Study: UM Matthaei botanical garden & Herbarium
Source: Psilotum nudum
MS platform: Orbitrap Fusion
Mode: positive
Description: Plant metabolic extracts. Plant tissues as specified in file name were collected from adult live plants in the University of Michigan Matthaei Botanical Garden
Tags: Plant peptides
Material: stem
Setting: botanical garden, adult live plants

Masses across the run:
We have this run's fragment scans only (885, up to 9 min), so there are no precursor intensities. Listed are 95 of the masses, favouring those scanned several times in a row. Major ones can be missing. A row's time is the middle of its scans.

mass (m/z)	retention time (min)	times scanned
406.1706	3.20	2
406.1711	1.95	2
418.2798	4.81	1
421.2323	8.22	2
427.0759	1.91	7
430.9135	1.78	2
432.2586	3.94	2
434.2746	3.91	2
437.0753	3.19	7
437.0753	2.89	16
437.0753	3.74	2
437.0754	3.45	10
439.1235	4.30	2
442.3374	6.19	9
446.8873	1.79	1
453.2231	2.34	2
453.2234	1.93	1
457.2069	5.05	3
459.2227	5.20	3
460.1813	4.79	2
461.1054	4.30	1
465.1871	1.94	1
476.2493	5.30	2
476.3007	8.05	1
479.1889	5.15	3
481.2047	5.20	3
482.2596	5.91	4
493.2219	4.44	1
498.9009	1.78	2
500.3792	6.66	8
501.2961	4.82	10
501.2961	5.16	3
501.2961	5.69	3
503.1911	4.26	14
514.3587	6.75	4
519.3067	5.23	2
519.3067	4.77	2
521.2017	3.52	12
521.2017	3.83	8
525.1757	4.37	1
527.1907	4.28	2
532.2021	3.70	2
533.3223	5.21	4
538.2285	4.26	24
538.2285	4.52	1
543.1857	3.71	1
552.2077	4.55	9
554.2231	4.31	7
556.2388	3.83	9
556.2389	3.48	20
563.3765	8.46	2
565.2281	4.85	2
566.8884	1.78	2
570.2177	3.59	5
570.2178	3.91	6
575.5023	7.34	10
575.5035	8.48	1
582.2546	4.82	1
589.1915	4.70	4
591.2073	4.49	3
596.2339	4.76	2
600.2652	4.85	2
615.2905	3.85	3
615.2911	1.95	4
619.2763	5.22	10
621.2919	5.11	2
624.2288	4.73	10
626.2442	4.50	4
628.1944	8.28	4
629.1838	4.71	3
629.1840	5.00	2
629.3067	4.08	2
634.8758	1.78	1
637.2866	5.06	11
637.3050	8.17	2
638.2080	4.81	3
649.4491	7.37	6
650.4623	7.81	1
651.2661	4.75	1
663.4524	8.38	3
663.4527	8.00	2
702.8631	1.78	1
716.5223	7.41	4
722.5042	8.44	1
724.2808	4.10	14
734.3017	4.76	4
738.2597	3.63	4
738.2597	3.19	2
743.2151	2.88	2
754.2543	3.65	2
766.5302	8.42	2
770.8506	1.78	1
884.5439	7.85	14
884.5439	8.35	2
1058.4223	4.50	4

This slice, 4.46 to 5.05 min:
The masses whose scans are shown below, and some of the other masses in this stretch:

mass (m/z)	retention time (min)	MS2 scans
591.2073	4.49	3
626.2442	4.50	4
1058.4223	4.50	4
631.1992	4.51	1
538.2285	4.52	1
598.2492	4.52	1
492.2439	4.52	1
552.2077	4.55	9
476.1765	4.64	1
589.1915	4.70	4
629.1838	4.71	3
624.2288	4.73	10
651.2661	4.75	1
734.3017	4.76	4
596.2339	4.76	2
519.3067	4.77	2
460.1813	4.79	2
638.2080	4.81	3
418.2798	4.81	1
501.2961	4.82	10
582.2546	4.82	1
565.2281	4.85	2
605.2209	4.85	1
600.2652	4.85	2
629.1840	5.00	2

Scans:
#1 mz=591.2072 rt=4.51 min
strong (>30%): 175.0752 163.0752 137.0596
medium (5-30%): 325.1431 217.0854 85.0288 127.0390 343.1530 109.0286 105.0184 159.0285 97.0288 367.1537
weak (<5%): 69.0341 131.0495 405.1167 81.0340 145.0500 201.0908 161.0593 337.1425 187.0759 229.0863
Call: Ion formula C29H35O13+; adduct and structure open.
Peak assignments:
  405.1167: C20H21O9+
  367.1537: C22H23O5+
  343.1530: C20H23O5+
  325.1431: C20H21O4+
  217.0854: C13H13O3+
  175.0752: C11H11O2+
  163.0752: C10H11O2+
  159.0285: C6H7O5+
  137.0596: C8H9O2+
  131.0495: C9H7O+
  127.0390: C6H7O3+
  109.0286: C6H5O2+
  105.0184: C3H5O4+
  97.0288: C5H5O2+
  85.0288: C4H5O2+
  69.0341: C4H5O+

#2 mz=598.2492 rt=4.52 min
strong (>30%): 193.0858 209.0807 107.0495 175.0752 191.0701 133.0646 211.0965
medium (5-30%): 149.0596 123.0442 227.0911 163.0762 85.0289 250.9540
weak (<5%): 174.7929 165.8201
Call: Best ion formula, uncertain: C28H40NO13+.
Peak assignments:
  227.0911: C11H15O5+
  211.0965: C11H15O4+
  209.0807: C11H13O4+
  193.0858: C11H13O3+
  191.0701: C11H11O3+
  175.0752: C11H11O2+
  163.0762: C10H11O2+
  149.0596: C9H9O2+
  133.0646: C9H9O+
  123.0442: C7H7O2+
  107.0495: C7H7O+
  85.0289: C4H5O2+

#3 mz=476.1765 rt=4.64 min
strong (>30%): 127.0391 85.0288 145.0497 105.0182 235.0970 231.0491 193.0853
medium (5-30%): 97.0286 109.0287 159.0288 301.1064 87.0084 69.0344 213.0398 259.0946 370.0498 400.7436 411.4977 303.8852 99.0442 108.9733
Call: Level 3: related to the [M+NH4]+ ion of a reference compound, Cc1cc(OC2OC(COC(=O)CC(=O)O)C(O)C(O)C2O)c(C(C)C)cc1O, with +CO2 (+43.9898 Da). Likely C20H26O12, observed as [M+NH4]+. The link is tentative.
Peak assignments:
  235.0970: C13H15O4+
  231.0491: C9H11O7+
  213.0398: C9H9O6+
  193.0853: C11H13O3+
  159.0288: C6H7O5+
  145.0497: C6H9O4+
  127.0391: C6H7O3+
  109.0287: C6H5O2+
  105.0182: C3H5O4+
  99.0442: C5H7O2+
  97.0286: C5H5O2+
  87.0084: C3H3O3+
  85.0288: C4H5O2+
  69.0344: C4H5O+

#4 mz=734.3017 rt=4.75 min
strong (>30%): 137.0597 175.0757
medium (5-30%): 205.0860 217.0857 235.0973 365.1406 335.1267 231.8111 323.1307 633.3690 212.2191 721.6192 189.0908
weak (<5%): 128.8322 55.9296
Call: Likely formula C36H44O15 ([M+NH4]+, ion C36H48NO15+).
Peak assignments:
  335.1267: C21H19O4+
  235.0973: C13H15O4+
  217.0857: C13H13O3+
  205.0860: C12H13O3+
  189.0908: C12H13O2+
  175.0757: C11H11O2+
  137.0597: C8H9O2+

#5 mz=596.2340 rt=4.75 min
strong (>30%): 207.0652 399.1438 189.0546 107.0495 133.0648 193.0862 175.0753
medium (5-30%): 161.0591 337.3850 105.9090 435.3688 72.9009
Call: Likely formula C28H34O13 ([M+NH4]+, ion C28H38NO13+).
Peak assignments:
  399.1438: C22H23O7+
  207.0652: C11H11O4+
  193.0862: C11H13O3+
  189.0546: C11H9O3+
  175.0753: C11H11O2+
  161.0591: C10H9O2+
  133.0648: C9H9O+
  107.0495: C7H7O+

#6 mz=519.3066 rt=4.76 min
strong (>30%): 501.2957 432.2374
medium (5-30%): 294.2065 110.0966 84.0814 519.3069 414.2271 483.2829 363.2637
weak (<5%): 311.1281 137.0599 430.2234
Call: Formula only (level 4): C28H42N2O7, [M+H]+.
Peak assignments:
  519.3069: precursor
  501.2957: C28H41N2O6+ (loss of H2O)
  432.2374: C24H34NO6+ (loss of C4H9NO)
  414.2271: C24H32NO5+
  363.2637: C21H35N2O3+
  294.2065: C17H28NO3+
  110.0966: C7H12N+
  84.0814: C5H10N+

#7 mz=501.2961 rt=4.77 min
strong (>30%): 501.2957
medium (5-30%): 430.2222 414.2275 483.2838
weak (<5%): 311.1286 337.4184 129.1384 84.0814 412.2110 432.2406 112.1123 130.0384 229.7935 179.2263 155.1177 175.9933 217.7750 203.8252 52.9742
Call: Comes out with scan 6, and together they fit one molecule, C28H42N2O7, as [M+H]+ there and [M+H-H2O]+ here. Going by this scan only: Tentative formulas, best first: C28H41N2O6+, score 0.79. Top candidate: [M+H]+ of C28H40N2O6. Assuming C28H41N2O6+: fragments: 483.2838 C28H39N2O5+, 430.2222 C24H32NO6+, 414.2275 C24H32NO5+, 412.2110 C24H30NO5+, 311.1286 C19H19O4+, 155.1177 C8H15N2O+, 129.1384 C7H17N2+, 112.1123 C7H14N+, 84.0814 C5H10N+.

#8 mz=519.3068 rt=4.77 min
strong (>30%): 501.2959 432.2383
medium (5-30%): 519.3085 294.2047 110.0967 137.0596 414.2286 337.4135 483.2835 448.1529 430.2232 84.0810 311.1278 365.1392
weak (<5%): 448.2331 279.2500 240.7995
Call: C28H43N2O7+ fits the precursor's mass; [M+H]+ of C28H42N2O7. Structure not assigned.
Peak assignments:
  519.3085: precursor
  501.2959: C28H41N2O6+ (loss of H2O)
  483.2835: C28H39N2O5+ (loss of 2 H2O)
  448.2331: C24H34NO7+ (loss of C4H9N)
  432.2383: C24H34NO6+ (loss of C4H9NO)
  430.2232: C24H32NO6+ (loss of C4H11NO)
  414.2286: C24H32NO5+
  137.0596: C8H9O2+
  110.0967: C7H12N+
  84.0810: C5H10N+

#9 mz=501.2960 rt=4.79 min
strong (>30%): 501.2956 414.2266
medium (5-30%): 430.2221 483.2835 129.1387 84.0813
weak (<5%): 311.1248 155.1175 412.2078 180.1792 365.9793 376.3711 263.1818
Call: Appears at about the same time as scan 6, and together they fit one molecule, C28H42N2O7, as [M+H]+ there and [M+H-H2O]+ here. That would make the ion C28H41N2O6+.
Peak assignments:
  501.2956: precursor
  483.2835: C28H39N2O5+ (loss of H2O)
  430.2221: C24H32NO6+ (loss of C4H9N)
  414.2266: C24H32NO5+ (loss of C4H9NO)
  311.1248: C14H19N2O6+
  155.1175: C8H15N2O+
  129.1387: C7H17N2+
  84.0813: C5H10N+

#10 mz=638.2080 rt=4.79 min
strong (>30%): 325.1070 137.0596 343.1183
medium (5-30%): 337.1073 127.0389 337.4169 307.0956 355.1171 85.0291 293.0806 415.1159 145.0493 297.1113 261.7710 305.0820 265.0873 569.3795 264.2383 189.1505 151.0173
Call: Likely formula C29H32O15 ([M+NH4]+, ion C29H36NO15+).
Peak assignments:
  355.1171: C20H19O6+
  343.1183: C19H19O6+
  337.1073: C20H17O5+
  325.1070: C19H17O5+
  307.0956: C19H15O4+
  305.0820: C19H13O4+
  297.1113: C18H17O4+
  293.0806: C18H13O4+
  265.0873: C17H13O3+
  145.0493: C6H9O4+
  137.0596: C8H9O2+
  127.0389: C6H7O3+
  85.0291: C4H5O2+

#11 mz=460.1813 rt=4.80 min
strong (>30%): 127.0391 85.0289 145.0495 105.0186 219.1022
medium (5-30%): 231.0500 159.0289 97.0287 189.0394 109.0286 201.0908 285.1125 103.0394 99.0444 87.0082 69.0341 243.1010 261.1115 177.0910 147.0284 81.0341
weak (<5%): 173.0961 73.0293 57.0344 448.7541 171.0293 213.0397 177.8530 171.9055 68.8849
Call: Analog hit: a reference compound | Cc1cc(OC2OC(COC(=O)CC(=O)O)C(O)C(O)C2O)c(C(C)C)cc1O | [M+NH4]+ | delta +27.9949 | +CO. So [M+NH4]+ of C20H26O11. Treat the relationship as a lead only.
Peak assignments:
  231.0500: C9H11O7+
  219.1022: C13H15O3+
  213.0397: C9H9O6+
  189.0394: C7H9O6+
  177.0910: C11H13O2+
  171.0293: C7H7O5+
  159.0289: C6H7O5+
  147.0284: C5H7O5+
  145.0495: C6H9O4+
  127.0391: C6H7O3+
  109.0286: C6H5O2+
  105.0186: C3H5O4+
  103.0394: C4H7O3+
  99.0444: C5H7O2+
  97.0287: C5H5O2+
  87.0082: C3H3O3+
  85.0289: C4H5O2+
  81.0341: C5H5O+
  73.0293: C3H5O2+
  69.0341: C4H5O+
  57.0344: C3H5O+

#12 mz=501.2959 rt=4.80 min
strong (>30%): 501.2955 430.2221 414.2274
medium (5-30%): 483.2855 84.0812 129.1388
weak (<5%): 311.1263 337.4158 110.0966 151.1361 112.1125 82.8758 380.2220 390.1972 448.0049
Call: Comes out with scan 6, and the two masses fit one molecule, C28H42N2O7, as [M+H]+ there and [M+H-H2O]+ here. The ion is then C28H41N2O6+.
Peak assignments:
  501.2955: precursor
  483.2855: C28H39N2O5+ (loss of H2O)
  430.2221: C24H32NO6+ (loss of C4H9N)
  414.2274: C24H32NO5+ (loss of C4H9NO)
  380.2220: C24H30NO3+
  129.1388: C7H17N2+
  112.1125: C7H14N+
  110.0966: C7H12N+
  84.0812: C5H10N+

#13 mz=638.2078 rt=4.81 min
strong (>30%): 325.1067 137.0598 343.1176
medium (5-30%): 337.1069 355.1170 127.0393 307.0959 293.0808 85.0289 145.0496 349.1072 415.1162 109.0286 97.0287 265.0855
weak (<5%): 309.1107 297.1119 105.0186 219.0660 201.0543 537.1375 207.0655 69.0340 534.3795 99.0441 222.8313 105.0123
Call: Likely formula C29H32O15 ([M+NH4]+, ion C29H36NO15+).
Peak assignments:
  355.1170: C20H19O6+
  349.1072: C21H17O5+
  343.1176: C19H19O6+
  337.1069: C20H17O5+
  325.1067: C19H17O5+
  307.0959: C19H15O4+
  297.1119: C18H17O4+
  293.0808: C18H13O4+
  265.0855: C17H13O3+
  219.0660: C12H11O4+
  201.0543: C12H9O3+
  145.0496: C6H9O4+
  137.0598: C8H9O2+
  127.0393: C6H7O3+
  109.0286: C6H5O2+
  105.0186: C3H5O4+
  97.0287: C5H5O2+
  85.0289: C4H5O2+

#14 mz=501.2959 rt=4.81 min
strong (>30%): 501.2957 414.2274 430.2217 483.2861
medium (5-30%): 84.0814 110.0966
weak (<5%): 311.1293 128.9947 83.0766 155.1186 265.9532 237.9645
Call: Comes out with scan 6, and the two masses fit one molecule, C28H42N2O7, as [M+H]+ there and [M+H-H2O]+ here. The ion is then C28H41N2O6+.
Peak assignments:
  501.2957: precursor
  483.2861: C28H39N2O5+ (loss of H2O)
  430.2217: C24H32NO6+ (loss of C4H9N)
  414.2274: C24H32NO5+ (loss of C4H9NO)
  311.1293: C19H19O4+
  110.0966: C7H12N+
  84.0814: C5H10N+

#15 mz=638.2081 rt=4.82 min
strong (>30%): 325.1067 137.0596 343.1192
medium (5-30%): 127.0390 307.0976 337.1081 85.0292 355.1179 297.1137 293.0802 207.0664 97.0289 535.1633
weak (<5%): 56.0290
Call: Likely formula C29H32O15 ([M+NH4]+, ion C29H36NO15+).
Peak assignments:
  355.1179: C20H19O6+
  343.1192: C19H19O6+
  337.1081: C20H17O5+
  325.1067: C19H17O5+
  307.0976: C19H15O4+
  297.1137: C18H17O4+
  293.0802: C18H13O4+
  207.0664: C11H11O4+
  137.0596: C8H9O2+
  127.0390: C6H7O3+
  97.0289: C5H5O2+
  85.0292: C4H5O2+

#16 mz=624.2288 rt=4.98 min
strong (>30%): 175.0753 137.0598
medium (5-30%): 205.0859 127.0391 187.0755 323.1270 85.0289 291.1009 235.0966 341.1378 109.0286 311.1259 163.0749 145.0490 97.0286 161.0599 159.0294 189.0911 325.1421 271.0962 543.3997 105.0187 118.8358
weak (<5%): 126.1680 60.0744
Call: Likely formula C29H34O14 ([M+NH4]+, ion C29H38NO14+). Class: Lignan glycosides.
Chance of each structure for C29H34O14 [M+NH4]+:
  COc1cc(C2OCC3C(c4ccc(OC5OC(COC(=O)CC(=O)O)C(O)C(O)C5O)c(OC)c4)OCC23)ccc1O (in silico) 0.15
  none of these 0.85
Peak assignments:
  341.1378: C20H21O5+
  325.1421: C20H21O4+
  323.1270: C20H19O4+
  291.1009: C19H15O3+
  271.0962: C16H15O4+
  235.0966: C13H15O4+
  205.0859: C12H13O3+
  189.0911: C12H13O2+
  187.0755: C12H11O2+
  175.0753: C11H11O2+
  163.0749: C10H11O2+
  161.0599: C10H9O2+
  159.0294: C6H7O5+
  145.0490: C6H9O4+
  137.0598: C8H9O2+
  127.0391: C6H7O3+
  109.0286: C6H5O2+
  105.0187: C3H5O4+
  97.0286: C5H5O2+
  85.0289: C4H5O2+

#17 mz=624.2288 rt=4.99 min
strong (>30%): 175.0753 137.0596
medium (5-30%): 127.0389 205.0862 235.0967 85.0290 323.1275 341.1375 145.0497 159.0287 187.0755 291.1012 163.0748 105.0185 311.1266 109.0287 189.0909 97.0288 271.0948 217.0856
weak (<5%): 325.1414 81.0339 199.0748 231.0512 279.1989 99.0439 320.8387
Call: Likely formula C29H34O14 ([M+NH4]+, ion C29H38NO14+). Class: Lignan glycosides.
Chance of each structure for C29H34O14 [M+NH4]+:
  COc1cc(C2OCC3C(c4ccc(OC5OC(COC(=O)CC(=O)O)C(O)C(O)C5O)c(OC)c4)OCC23)ccc1O (in silico) 0.15
  none of these 0.85
Peak assignments:
  341.1375: C20H21O5+
  323.1275: C20H19O4+
  311.1266: C19H19O4+
  291.1012: C19H15O3+
  235.0967: C13H15O4+
  217.0856: C13H13O3+
  205.0862: C12H13O3+
  189.0909: C12H13O2+
  187.0755: C12H11O2+
  175.0753: C11H11O2+
  163.0748: C10H11O2+
  159.0287: C6H7O5+
  145.0497: C6H9O4+
  137.0596: C8H9O2+
  127.0389: C6H7O3+
  109.0287: C6H5O2+
  105.0185: C3H5O4+
  97.0288: C5H5O2+
  85.0290: C4H5O2+
  81.0339: C5H5O+

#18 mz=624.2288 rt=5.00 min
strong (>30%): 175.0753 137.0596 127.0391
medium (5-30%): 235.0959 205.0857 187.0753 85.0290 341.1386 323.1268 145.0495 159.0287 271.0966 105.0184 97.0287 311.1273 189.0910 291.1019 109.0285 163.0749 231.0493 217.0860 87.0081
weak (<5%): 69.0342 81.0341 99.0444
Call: Likely formula C29H34O14 ([M+NH4]+, ion C29H38NO14+). Class: Lignan glycosides.
Chance of each structure for C29H34O14 [M+NH4]+:
  COc1cc(C2OCC3C(c4ccc(OC5OC(COC(=O)CC(=O)O)C(O)C(O)C5O)c(OC)c4)OCC23)ccc1O (in silico) 0.15
  none of these 0.85
Peak assignments:
  341.1386: C20H21O5+
  323.1268: C20H19O4+
  311.1273: C19H19O4+
  291.1019: C19H15O3+
  271.0966: C16H15O4+
  235.0959: C13H15O4+
  231.0493: C9H11O7+
  217.0860: C13H13O3+
  205.0857: C12H13O3+
  189.0910: C12H13O2+
  187.0753: C12H11O2+
  175.0753: C11H11O2+
  163.0749: C10H11O2+
  159.0287: C6H7O5+
  145.0495: C6H9O4+
  137.0596: C8H9O2+
  127.0391: C6H7O3+
  109.0285: C6H5O2+
  105.0184: C3H5O4+
  97.0287: C5H5O2+
  87.0081: C3H3O3+
  85.0290: C4H5O2+
  69.0342: C4H5O+

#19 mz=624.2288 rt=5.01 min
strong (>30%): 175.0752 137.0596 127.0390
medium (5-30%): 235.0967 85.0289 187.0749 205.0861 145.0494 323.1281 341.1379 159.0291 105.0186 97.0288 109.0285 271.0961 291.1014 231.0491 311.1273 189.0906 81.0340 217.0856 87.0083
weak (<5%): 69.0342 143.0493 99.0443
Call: Likely formula C29H34O14 ([M+NH4]+, ion C29H38NO14+). Class: Lignan glycosides.
Chance of each structure for C29H34O14 [M+NH4]+:
  COc1cc(C2OCC3C(c4ccc(OC5OC(COC(=O)CC(=O)O)C(O)C(O)C5O)c(OC)c4)OCC23)ccc1O (in silico) 0.15
  none of these 0.85
Peak assignments:
  341.1379: C20H21O5+
  323.1281: C20H19O4+
  311.1273: C19H19O4+
  291.1014: C19H15O3+
  271.0961: C16H15O4+
  235.0967: C13H15O4+
  231.0491: C9H11O7+
  217.0856: C13H13O3+
  205.0861: C12H13O3+
  189.0906: C12H13O2+
  187.0749: C12H11O2+
  175.0752: C11H11O2+
  159.0291: C6H7O5+
  145.0494: C6H9O4+
  143.0493: C10H7O+
  137.0596: C8H9O2+
  127.0390: C6H7O3+
  109.0285: C6H5O2+
  105.0186: C3H5O4+
  99.0443: C5H7O2+
  97.0288: C5H5O2+
  87.0083: C3H3O3+
  85.0289: C4H5O2+
  81.0340: C5H5O+
  69.0342: C4H5O+

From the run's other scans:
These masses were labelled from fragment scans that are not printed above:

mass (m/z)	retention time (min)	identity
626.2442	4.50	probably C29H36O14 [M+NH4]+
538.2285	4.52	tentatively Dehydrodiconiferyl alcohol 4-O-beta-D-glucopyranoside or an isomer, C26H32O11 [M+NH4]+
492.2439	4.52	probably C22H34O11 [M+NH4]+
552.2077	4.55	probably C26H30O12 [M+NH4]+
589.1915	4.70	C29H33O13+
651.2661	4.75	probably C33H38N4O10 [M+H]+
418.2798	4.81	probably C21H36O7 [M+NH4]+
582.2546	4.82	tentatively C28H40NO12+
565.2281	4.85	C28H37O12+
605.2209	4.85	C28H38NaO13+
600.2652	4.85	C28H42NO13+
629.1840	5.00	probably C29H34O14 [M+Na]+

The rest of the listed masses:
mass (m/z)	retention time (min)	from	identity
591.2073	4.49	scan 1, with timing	probably [M+H-H2O]+ of the molecule that gives 626.2442 (C29H36O14)
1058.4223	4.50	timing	probably [2M+NH4]+ of the molecule that gives 538.2285 (C26H32O11)
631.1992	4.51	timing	probably [M+Na]+ of the molecule that gives 626.2442 (C29H36O14)
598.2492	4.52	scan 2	tentatively C28H40NO13+
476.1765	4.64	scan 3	probably C20H26O12 [M+NH4]+
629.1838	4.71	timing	probably [M+Na]+ of the molecule that gives 624.2288 (C29H34O14)
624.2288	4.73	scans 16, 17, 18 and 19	probably C29H34O14 [M+NH4]+
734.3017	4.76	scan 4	probably C36H44O15 [M+NH4]+
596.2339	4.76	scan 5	probably C28H34O13 [M+NH4]+
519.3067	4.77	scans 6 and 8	probably C28H42N2O7 [M+H]+
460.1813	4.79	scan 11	probably C20H26O11 [M+NH4]+
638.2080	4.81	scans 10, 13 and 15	probably C29H32O15 [M+NH4]+
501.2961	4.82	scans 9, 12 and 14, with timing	probably [M+H-H2O]+ of the molecule that gives 519.3067 (C28H42N2O7)

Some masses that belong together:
- At 4.50 min, 3 masses probably come from one molecule, C29H36O14: 626.2442 [M+NH4]+, 631.1992 [M+Na]+ and 591.2073 [M+H-H2O]+.
- At 4.52 min, 2 masses probably come from one molecule, tentatively Dehydrodiconiferyl alcohol 4-O-beta-D-glucopyranoside or an isomer (C26H32O11): 538.2285 [M+NH4]+ and 1058.4223 [2M+NH4]+.
- At 4.73 min, 2 masses probably come from one molecule, C29H34O14: 624.2288 [M+NH4]+ and 629.1838 [M+Na]+.
- At 4.77 min, 2 masses probably come from one molecule, C28H42N2O7: 519.3067 [M+H]+ and 501.2961 [M+H-H2O]+.